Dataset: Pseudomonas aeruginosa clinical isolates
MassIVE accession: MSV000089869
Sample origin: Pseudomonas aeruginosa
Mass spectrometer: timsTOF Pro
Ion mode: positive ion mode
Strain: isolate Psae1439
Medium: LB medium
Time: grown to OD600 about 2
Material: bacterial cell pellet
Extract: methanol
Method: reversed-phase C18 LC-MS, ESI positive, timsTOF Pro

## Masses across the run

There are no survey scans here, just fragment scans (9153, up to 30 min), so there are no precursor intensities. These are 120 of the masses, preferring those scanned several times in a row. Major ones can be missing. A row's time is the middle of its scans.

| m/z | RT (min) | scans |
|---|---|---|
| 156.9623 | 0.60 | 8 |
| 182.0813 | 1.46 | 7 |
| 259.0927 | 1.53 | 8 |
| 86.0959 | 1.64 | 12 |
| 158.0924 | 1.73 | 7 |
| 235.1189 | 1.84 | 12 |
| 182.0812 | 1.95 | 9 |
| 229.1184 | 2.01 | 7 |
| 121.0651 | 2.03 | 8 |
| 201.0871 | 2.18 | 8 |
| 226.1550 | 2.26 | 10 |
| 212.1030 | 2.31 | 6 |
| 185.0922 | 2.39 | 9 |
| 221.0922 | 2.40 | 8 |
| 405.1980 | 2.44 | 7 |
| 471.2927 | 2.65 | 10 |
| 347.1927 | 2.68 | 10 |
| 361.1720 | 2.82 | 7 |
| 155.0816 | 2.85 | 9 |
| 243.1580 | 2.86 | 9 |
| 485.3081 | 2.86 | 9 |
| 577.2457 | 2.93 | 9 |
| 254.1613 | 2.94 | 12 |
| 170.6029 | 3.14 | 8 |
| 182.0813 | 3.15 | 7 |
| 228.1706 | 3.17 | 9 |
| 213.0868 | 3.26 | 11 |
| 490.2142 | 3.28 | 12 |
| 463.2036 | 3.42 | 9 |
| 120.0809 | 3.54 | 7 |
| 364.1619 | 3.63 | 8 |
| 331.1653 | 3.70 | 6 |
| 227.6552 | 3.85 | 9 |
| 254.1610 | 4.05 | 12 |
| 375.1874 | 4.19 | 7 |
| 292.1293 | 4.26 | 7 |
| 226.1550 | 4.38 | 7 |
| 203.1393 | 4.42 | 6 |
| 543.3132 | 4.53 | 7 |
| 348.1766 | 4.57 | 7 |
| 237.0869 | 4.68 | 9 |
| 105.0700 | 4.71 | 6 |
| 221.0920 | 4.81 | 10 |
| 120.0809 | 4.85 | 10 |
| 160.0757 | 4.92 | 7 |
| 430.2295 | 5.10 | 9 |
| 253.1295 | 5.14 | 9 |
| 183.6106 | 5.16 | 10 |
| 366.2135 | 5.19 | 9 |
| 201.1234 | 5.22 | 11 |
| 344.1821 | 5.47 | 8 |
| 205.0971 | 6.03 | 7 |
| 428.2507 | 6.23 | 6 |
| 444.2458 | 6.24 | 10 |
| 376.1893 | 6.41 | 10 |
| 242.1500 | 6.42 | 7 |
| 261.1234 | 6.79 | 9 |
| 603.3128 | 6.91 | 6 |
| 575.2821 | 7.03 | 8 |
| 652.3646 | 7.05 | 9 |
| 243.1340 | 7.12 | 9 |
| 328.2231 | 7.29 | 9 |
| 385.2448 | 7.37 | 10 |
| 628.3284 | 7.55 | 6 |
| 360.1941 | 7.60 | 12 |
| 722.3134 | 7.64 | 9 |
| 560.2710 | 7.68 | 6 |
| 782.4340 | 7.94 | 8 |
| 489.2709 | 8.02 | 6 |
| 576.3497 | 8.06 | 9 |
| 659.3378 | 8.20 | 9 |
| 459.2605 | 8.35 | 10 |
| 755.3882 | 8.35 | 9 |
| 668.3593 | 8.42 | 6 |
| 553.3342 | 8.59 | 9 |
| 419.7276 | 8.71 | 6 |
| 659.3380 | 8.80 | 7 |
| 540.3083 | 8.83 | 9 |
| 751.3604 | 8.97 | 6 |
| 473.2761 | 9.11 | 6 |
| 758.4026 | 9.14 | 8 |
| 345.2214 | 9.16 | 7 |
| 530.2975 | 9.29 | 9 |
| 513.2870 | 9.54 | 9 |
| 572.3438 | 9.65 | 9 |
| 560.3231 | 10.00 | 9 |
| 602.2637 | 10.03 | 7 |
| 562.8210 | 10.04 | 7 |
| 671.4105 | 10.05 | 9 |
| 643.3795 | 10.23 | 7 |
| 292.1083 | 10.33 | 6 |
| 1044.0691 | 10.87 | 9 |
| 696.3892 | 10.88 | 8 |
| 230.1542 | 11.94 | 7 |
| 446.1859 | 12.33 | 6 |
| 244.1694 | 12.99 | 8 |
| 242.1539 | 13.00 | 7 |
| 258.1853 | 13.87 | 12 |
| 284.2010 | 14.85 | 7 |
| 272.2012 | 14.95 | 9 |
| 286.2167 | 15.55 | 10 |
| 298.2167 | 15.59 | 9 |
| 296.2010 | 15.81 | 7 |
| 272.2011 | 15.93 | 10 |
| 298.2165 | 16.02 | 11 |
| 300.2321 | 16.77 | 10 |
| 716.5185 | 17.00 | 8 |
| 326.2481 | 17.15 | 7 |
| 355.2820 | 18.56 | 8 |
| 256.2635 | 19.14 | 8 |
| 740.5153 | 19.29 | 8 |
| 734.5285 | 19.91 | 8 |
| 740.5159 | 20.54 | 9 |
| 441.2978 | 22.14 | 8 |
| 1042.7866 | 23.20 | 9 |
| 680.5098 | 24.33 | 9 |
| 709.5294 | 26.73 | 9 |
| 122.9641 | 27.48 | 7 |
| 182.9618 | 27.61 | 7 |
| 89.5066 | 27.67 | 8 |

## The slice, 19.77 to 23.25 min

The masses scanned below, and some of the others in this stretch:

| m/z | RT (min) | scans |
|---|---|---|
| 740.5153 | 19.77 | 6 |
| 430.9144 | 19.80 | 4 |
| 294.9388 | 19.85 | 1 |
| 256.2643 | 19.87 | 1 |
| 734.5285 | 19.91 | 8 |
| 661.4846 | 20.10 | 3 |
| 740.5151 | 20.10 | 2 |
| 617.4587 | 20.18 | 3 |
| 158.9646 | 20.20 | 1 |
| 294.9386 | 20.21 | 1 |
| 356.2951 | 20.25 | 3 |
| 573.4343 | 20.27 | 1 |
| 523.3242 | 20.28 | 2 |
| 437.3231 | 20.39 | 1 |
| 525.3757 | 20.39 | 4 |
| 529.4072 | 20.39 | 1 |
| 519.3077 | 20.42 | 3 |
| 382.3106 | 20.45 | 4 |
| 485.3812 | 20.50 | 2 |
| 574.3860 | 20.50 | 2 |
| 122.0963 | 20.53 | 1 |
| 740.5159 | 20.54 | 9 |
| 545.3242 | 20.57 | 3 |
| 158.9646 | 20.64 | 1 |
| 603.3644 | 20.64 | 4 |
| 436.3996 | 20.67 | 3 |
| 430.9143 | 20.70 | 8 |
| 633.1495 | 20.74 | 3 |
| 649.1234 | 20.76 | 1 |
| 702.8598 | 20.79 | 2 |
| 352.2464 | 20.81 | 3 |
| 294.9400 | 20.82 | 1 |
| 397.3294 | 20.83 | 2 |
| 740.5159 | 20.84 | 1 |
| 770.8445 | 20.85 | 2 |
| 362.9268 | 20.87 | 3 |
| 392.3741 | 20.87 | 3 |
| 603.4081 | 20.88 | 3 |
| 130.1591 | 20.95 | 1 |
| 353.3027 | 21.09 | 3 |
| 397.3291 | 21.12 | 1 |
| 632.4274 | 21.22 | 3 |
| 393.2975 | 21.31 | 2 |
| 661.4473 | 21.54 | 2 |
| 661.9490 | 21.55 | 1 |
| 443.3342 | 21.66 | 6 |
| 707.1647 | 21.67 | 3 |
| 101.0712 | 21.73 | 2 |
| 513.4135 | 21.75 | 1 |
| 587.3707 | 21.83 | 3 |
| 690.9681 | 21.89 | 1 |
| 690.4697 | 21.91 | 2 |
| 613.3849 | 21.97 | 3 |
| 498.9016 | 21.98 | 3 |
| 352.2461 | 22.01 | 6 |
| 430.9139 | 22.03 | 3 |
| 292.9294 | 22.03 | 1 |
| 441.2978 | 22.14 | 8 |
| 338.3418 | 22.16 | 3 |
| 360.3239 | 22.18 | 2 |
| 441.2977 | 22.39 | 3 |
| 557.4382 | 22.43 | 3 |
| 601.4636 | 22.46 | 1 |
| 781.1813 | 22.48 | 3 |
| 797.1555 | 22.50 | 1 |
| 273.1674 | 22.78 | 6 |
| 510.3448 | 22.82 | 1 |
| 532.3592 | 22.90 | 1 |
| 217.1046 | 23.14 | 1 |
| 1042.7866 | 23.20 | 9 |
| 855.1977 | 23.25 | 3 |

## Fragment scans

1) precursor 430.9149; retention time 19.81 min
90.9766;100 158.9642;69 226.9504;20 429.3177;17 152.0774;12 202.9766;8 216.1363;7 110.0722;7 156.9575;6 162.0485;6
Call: Reads as salt cluster ion. Estimated probability 0.80.

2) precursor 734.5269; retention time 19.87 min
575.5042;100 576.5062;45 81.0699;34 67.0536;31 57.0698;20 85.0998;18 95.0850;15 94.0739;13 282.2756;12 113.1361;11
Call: Fragments with one fitting formula: 95.0850 C7H11+, 81.0699 C6H9+, 67.0536 C5H7+, 57.0698 C4H9+. No formula scored well. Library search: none.

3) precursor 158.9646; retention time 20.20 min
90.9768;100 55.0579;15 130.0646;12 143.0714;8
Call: Reads as salt cluster ion. A better scan would help confirm this. Estimated probability 0.69.

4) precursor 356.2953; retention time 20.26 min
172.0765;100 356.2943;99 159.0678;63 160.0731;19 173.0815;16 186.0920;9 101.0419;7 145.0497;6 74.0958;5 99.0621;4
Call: Formula candidates: C24H38NO+, score 0.82. Top candidate: [M+H]+ of C24H37NO. If C24H38NO+: fragments: 186.0920 C12H12NO+, 172.0765 C11H10NO+, 74.0958 C4H12N+. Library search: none.

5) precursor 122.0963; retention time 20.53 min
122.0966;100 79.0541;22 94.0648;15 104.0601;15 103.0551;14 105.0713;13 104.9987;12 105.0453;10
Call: Likely formula C8H11N ([M+H]+, ion C8H12N+).

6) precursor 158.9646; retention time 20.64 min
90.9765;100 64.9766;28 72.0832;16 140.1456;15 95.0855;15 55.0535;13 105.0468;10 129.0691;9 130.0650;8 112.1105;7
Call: Reads as salt cluster ion. A better scan would help confirm this. Estimated probability 0.67.

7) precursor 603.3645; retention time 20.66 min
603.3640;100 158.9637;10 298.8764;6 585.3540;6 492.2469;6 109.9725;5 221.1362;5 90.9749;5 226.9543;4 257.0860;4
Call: Neutral losses: H2O to 585.3540. No formula scored well. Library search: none.

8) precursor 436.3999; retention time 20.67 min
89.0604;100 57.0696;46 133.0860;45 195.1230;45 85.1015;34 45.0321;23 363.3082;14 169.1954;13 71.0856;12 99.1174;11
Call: Likely formula C24H50O5 ([M+NH4]+, ion C24H54NO5+). Estimated probability 0.83.
Chance of each structure for C24H50O5 [M+NH4]+: 0.44 2-[2-[2-(2-hexadecoxyethoxy)ethoxy]ethoxy]ethanol, CCCCCCCCCCCCCCCCOCCOCCOCCOCCO; 0.56 none of these
Annotated peaks: 57.0696 = C4H9+; 71.0856 = C5H11+; 85.1015 = C6H13+; 99.1174 = C7H15+; 169.1954 = C12H25+; 195.1230 = C8H19O5+

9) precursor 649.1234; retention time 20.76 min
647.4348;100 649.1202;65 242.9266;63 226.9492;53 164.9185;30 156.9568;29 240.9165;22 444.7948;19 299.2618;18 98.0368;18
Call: No formula scored well. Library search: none.

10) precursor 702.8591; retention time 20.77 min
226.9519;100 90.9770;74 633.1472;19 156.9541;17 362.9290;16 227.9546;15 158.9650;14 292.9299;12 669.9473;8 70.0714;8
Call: Reads as salt cluster ion. A better scan would help confirm this. Estimated probability 0.80.

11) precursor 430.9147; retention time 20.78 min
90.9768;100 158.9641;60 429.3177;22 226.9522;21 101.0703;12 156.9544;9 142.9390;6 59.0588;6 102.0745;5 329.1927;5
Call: Reads as salt cluster ion. Estimated probability 0.84.

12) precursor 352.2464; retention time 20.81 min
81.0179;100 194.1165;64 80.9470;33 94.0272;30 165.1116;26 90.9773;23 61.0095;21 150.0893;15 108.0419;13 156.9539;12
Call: Ion formula probably C18H35NNaO4+. A better scan would help confirm this. Estimated probability 0.73.
Chance of each structure for C18H35NO4 [M+Na]+: 0.11 CCCCCCCCC1OOC(CCCCCCCC(N)=O)O1 (in silico); 0.89 none of these
Annotated peaks: 94.0272 = C3H5NNaO+; 108.0419 = C4H7NNaO+; 150.0893 = C7H13NNaO+; 165.1116 = C7H17O4+

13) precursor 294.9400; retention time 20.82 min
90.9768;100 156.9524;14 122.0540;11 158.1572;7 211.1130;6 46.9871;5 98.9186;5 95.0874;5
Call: Reads as salt cluster ion. Estimated probability 0.97.

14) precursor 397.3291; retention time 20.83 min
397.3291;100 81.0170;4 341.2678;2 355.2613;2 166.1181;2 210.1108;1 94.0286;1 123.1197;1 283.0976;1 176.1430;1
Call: Ion formula probably C22H46NaO4+. Another ion of the same compound would help confirm this.

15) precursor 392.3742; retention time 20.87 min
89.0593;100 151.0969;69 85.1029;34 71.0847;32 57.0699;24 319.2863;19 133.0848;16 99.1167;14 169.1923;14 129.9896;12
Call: Likely formula C22H46O4 ([M+NH4]+, ion C22H50NO4+). A better scan would help confirm this. Estimated probability 0.70.
Chance of each structure for C22H46O4 [M+NH4]+: 0.27 2-[2-(2-hexadecoxyethoxy)ethoxy]ethanol, CCCCCCCCCCCCCCCCOCCOCCOCCO; 0.73 none of these
Annotated peaks: 57.0699 = C4H9+; 71.0847 = C5H11+; 99.1167 = C7H15+; 151.0969 = C6H15O4+

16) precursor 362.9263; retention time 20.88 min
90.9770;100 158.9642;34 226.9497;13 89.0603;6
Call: Reads as salt cluster ion. Estimated probability 0.94.

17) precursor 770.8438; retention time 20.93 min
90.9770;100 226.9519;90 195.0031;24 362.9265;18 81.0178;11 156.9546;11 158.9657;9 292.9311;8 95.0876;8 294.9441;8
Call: Reads as salt cluster ion (C8H15O23P2Na10+). Estimated probability 0.74.

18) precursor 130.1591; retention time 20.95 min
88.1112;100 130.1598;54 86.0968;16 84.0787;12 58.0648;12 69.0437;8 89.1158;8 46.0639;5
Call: Ion formula C8H20N+; adduct and structure open. Estimated probability 0.98. Likely class: Organonitrogen compounds. A better scan would help confirm this.
Annotated peaks: 58.0648 = C3H8N+ (loss of C5H12); 86.0968 = C5H12N+ (loss of C3H8); 88.1112 = C5H14N+ (loss of C3H6); 130.1598 = C8H20N+ (precursor)

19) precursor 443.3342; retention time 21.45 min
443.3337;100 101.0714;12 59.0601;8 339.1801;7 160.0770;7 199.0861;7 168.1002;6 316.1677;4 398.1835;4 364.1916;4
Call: Fragments with one fitting formula: 101.0714 C4H9N2O+, 59.0601 C2H7N2+. No formula scored well. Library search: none.

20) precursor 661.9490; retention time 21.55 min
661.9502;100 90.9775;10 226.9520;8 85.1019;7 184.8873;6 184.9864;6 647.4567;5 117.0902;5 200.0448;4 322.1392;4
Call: Fragments with one fitting formula: 85.1019 C6H13+. No formula scored well. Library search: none.

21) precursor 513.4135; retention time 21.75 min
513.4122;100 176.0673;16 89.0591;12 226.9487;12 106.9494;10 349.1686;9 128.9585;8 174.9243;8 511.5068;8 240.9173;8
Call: Fragments with one fitting formula: 89.0591 C4H9O2+. Possible markers: 89.0591 (polyethylene glycol unit). No formula scored well. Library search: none.

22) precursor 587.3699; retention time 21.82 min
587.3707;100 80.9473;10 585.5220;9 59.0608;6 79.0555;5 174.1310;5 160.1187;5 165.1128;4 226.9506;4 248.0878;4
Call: Fragments with one fitting formula: 59.0608 C2H7N2+. No formula scored well. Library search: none.

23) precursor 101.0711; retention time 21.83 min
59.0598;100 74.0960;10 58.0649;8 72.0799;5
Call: Likely formula C4H8N2O ([M+H]+, ion C4H9N2O+). Estimated probability 0.79.
Annotated peaks: 58.0649 = C3H8N+ (loss of HNCO); 59.0598 = C2H7N2+ (loss of C2H2O)

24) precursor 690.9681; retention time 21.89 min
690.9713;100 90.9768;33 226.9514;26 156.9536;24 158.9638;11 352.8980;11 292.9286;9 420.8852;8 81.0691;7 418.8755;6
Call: Reads as inorganic or metal-containing ion. Estimated probability 0.65.

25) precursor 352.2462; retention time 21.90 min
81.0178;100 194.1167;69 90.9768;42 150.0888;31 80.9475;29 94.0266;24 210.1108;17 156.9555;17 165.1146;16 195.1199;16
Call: Likely formula C18H35NO4 ([M+Na]+, ion C18H35NNaO4+). A better scan would help confirm this. Estimated probability 0.72.
Chance of each structure for C18H35NO4 [M+Na]+: 0.14 CCCCCCCCC1OOC(CCCCCCCC(N)=O)O1 (in silico); 0.86 none of these
Annotated peaks: 94.0266 = C3H5NNaO+; 150.0888 = C7H13NNaO+; 165.1146 = C10H15NO+•; 210.1108 = C9H17NNaO3+

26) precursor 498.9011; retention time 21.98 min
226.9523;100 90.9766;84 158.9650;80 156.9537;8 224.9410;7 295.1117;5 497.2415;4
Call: Reads as salt cluster ion. Estimated probability 0.96.

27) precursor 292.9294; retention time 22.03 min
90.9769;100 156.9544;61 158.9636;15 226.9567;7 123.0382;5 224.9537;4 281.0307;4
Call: Reads as inorganic or metal-containing ion. Estimated probability 0.80.

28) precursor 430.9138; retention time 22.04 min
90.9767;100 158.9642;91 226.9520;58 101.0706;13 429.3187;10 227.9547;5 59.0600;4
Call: Reads as salt cluster ion. Estimated probability 0.84.

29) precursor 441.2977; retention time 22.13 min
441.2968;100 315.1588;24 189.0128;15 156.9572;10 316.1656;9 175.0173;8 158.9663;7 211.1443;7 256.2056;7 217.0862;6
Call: Ion formula probably C26H42NaO4+.

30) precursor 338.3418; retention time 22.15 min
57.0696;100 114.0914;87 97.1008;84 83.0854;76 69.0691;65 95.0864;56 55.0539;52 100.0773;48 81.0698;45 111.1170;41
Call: Tentatively the lipid FA 22:1 amide (C22H43NO, [M+H]+). Estimated probability 0.55.
Annotated peaks: 55.0539 = C4H7+; 57.0696 = C4H9+; 69.0691 = C5H9+; 81.0698 = C6H9+; 83.0854 = C6H11+; 95.0864 = C7H11+; 97.1008 = C7H13+; 111.1170 = C8H15+; 114.0914 = C6H12NO+

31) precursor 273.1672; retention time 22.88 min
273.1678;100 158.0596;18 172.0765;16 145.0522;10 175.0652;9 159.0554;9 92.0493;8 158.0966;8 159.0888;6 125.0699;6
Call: Fragments with one fitting formula: 92.0493 C6H6N+. No formula scored well. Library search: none.

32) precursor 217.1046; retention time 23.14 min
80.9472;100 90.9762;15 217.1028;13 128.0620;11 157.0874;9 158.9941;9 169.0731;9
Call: Reads as inorganic or metal-containing ion. A better scan would help confirm this. Estimated probability 0.78.

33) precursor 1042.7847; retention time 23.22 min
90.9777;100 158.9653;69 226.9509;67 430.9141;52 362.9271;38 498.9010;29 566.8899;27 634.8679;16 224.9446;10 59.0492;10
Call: Fragments with one fitting formula: 59.0492 C3H7O+. No formula scored well. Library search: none.

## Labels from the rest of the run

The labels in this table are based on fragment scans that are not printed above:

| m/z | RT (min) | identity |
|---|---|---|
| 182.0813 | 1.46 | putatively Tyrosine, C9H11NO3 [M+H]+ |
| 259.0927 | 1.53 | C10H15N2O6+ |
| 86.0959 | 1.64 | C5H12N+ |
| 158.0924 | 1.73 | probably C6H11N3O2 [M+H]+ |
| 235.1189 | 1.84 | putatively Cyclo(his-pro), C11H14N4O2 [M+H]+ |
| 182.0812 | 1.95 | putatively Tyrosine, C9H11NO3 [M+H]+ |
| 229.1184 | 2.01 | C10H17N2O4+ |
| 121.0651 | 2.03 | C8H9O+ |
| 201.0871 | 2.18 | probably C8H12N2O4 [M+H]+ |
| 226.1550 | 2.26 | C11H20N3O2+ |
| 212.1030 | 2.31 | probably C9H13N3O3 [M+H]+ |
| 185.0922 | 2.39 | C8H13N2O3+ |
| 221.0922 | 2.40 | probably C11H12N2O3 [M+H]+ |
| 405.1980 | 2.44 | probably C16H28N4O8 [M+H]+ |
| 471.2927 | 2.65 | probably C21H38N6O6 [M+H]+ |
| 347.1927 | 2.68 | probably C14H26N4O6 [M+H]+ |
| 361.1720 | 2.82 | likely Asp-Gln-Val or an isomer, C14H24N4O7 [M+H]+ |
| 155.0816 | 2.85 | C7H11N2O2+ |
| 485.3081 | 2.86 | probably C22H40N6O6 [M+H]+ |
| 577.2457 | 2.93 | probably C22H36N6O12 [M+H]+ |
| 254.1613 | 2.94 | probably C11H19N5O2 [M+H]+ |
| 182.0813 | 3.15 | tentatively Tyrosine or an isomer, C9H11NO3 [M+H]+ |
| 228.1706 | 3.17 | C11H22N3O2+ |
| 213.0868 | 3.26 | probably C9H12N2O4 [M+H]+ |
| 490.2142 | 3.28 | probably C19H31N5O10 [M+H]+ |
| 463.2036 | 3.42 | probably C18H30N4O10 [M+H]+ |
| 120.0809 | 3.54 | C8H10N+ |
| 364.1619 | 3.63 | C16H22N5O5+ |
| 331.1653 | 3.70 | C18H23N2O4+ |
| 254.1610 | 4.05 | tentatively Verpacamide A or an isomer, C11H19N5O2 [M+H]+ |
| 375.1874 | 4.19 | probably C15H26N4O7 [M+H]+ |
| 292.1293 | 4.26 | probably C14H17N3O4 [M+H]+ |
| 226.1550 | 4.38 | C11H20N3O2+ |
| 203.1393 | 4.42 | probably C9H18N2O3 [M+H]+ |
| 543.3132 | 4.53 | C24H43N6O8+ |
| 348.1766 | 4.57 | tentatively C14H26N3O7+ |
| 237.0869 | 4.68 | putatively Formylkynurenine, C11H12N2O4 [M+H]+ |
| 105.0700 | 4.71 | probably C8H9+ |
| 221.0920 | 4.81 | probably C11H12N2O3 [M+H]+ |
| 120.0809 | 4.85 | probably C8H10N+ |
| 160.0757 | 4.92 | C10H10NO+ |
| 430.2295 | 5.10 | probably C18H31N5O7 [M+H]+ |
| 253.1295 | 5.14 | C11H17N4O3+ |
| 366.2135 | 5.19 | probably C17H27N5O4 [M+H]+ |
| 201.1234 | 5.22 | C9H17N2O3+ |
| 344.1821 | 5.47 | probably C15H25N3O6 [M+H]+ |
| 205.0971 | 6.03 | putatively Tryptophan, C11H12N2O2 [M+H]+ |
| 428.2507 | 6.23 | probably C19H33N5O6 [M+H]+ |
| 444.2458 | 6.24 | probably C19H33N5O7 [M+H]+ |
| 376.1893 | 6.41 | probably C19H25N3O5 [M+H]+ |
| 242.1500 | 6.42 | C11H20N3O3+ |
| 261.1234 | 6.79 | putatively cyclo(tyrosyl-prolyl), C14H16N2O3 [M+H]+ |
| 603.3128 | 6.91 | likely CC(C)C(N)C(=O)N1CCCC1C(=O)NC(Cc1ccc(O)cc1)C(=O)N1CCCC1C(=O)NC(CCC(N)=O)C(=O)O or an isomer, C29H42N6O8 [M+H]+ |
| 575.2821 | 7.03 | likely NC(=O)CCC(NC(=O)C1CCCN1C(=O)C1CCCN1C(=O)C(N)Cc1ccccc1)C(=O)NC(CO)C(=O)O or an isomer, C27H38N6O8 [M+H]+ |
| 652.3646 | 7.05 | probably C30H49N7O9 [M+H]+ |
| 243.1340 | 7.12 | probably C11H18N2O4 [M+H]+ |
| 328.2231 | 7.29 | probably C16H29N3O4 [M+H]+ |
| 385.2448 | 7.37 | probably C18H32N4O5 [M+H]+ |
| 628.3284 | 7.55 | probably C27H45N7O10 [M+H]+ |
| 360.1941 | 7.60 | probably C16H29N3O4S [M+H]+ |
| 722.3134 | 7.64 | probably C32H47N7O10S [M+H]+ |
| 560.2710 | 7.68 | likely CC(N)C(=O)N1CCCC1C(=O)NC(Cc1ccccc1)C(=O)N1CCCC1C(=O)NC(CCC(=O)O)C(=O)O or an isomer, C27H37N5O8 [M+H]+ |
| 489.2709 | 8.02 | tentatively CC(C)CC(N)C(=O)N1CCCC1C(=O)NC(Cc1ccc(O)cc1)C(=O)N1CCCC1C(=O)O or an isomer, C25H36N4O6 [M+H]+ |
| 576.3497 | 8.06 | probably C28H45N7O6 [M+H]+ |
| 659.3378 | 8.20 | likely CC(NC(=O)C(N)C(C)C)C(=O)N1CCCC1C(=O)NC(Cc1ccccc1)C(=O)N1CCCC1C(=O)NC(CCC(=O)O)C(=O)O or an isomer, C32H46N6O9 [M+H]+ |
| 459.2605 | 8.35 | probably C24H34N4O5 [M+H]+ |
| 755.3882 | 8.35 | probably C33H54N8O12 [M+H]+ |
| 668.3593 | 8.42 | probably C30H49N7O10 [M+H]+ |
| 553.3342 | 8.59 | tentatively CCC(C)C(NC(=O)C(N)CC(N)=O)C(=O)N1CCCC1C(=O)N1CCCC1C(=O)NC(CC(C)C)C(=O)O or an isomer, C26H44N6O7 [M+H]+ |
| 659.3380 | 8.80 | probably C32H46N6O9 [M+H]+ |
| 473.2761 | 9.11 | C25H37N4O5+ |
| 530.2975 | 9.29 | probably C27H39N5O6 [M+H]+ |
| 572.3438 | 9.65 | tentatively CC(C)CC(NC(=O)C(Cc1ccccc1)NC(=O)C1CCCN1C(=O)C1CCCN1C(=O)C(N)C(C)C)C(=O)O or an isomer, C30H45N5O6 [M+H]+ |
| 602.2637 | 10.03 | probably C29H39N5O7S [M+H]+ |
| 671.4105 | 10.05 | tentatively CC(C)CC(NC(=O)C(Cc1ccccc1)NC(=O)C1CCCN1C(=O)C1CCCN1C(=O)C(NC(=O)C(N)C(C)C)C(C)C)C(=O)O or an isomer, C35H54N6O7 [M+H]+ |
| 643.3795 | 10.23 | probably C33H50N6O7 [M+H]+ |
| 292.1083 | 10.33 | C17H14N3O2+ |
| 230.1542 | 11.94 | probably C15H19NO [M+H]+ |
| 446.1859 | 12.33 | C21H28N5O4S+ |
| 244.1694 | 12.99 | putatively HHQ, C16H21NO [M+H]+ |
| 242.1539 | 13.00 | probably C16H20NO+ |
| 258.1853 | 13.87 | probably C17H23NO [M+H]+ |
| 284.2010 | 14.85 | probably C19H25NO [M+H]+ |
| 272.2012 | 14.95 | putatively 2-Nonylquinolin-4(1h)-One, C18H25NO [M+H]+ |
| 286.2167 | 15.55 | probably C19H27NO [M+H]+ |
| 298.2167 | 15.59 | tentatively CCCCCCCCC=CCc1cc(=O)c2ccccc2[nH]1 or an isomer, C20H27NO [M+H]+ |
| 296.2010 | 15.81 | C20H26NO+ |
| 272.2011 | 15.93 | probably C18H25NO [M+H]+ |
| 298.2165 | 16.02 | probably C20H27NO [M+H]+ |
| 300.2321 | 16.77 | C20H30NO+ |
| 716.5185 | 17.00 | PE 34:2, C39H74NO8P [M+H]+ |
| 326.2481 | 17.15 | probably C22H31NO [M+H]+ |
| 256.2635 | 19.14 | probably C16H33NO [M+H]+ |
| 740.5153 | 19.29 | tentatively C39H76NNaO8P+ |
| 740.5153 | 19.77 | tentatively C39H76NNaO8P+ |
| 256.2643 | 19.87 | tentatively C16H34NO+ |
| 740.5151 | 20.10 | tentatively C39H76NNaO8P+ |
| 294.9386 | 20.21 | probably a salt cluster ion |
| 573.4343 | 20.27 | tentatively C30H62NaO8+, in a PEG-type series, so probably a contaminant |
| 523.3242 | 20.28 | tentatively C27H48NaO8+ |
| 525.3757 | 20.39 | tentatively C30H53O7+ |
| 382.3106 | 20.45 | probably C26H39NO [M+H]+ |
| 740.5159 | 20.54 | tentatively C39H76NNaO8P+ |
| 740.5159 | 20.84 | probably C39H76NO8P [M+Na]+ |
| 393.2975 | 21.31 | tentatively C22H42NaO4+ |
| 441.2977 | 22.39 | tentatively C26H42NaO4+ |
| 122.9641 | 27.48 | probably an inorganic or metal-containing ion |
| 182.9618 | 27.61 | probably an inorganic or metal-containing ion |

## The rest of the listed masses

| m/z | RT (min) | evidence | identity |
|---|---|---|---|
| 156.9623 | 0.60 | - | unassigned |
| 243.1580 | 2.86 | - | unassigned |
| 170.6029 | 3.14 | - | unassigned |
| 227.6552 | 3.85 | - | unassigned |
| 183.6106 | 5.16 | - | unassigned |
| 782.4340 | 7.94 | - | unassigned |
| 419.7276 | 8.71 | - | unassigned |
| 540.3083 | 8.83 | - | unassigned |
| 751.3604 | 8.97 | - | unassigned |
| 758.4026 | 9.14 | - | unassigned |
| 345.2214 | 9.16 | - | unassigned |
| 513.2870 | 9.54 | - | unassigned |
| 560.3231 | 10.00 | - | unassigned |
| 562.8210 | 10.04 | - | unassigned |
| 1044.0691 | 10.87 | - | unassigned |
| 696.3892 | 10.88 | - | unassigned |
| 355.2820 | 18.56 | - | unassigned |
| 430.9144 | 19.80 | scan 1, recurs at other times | probably a salt cluster ion (perhaps background, or a peak's tail) |
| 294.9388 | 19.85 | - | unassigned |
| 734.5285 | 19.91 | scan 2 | unassigned |
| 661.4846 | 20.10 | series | likely a PEG-type polymer or detergent, one of a series with steps of C2H4O |
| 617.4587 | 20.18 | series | likely a PEG-type polymer or detergent, one of a series with steps of C2H4O |
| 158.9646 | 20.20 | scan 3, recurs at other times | probably a salt cluster ion (perhaps background, or a peak's tail) |
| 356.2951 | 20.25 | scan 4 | unassigned |
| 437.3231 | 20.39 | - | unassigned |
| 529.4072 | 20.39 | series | likely a PEG-type polymer or detergent, one of a series with steps of C2H4O |
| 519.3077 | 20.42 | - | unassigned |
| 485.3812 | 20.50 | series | likely a PEG-type polymer or detergent, one of a series with steps of C2H4O |
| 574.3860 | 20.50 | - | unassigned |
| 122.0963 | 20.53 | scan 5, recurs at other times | probably C8H11N [M+H]+ (perhaps background, or a peak's tail) |
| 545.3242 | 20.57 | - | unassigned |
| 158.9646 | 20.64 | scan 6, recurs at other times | probably a salt cluster ion (perhaps background, or a peak's tail) |
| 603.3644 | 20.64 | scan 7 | unassigned |
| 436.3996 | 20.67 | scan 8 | probably C24H50O5 [M+NH4]+ |
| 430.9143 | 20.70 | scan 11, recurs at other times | probably a salt cluster ion (perhaps background, or a peak's tail) |
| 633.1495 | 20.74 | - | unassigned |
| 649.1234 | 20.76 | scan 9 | unassigned |
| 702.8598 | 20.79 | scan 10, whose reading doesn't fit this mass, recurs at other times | unassigned (perhaps background, or a peak's tail) |
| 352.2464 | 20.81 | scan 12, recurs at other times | tentatively C18H35NNaO4+ (perhaps background, or a peak's tail) |
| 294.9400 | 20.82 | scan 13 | probably a salt cluster ion |
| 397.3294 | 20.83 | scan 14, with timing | probably [M+Na]+ of the molecule that gives 392.3741 (C22H46O4) |
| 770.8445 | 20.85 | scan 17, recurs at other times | probably a salt cluster ion (perhaps background, or a peak's tail) |
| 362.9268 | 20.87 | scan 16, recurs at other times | probably a salt cluster ion (perhaps background, or a peak's tail) |
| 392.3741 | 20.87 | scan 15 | probably C22H46O4 [M+NH4]+ |
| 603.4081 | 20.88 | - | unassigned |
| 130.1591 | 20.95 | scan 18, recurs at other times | probably C8H20N+ (perhaps background, or a peak's tail) |
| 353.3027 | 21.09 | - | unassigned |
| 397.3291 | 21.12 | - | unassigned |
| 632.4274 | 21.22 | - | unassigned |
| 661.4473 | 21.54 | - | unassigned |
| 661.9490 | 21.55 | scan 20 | unassigned |
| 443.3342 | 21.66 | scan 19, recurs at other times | unassigned (perhaps background, or a peak's tail) |
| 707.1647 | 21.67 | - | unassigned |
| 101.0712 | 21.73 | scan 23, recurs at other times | probably C4H8N2O [M+H]+ (perhaps background, or a peak's tail) |
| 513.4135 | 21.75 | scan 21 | unassigned |
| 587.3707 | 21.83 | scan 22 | unassigned |
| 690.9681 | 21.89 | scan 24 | probably an inorganic or metal-containing ion |
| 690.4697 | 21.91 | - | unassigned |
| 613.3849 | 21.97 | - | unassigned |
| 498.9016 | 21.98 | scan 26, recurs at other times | probably a salt cluster ion (perhaps background, or a peak's tail) |
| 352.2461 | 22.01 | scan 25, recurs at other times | probably C18H35NO4 [M+Na]+ (perhaps background, or a peak's tail) |
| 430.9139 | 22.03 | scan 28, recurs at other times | probably a salt cluster ion (perhaps background, or a peak's tail) |
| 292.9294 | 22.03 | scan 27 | probably an inorganic or metal-containing ion |
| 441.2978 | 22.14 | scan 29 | tentatively C26H42NaO4+ |
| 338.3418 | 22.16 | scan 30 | tentatively FA 22:1 amide, C22H43NO [M+H]+, usually a lab contaminant |
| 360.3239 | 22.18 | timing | probably [M+Na]+ of the molecule that gives 338.3418 (tentatively FA 22:1 amide), usually a lab contaminant |
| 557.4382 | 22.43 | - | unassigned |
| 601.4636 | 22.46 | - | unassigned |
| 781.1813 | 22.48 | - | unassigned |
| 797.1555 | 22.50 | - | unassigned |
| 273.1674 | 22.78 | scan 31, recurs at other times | unassigned (perhaps background, or a peak's tail) |
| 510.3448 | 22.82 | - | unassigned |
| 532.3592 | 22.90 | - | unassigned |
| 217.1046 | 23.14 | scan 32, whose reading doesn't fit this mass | unassigned |
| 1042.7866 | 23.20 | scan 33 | unassigned |
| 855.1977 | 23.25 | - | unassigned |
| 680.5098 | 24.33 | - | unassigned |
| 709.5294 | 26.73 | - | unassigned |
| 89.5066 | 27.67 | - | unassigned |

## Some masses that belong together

- At 20.87 min, 2 masses probably come from one molecule, C22H46O4: 392.3741 [M+NH4]+ and 397.3294 [M+Na]+.
- At 22.16 min, 2 masses probably come from one molecule, tentatively FA 22:1 amide (C22H43NO), usually a lab contaminant: 338.3418 [M+H]+ and 360.3239 [M+Na]+.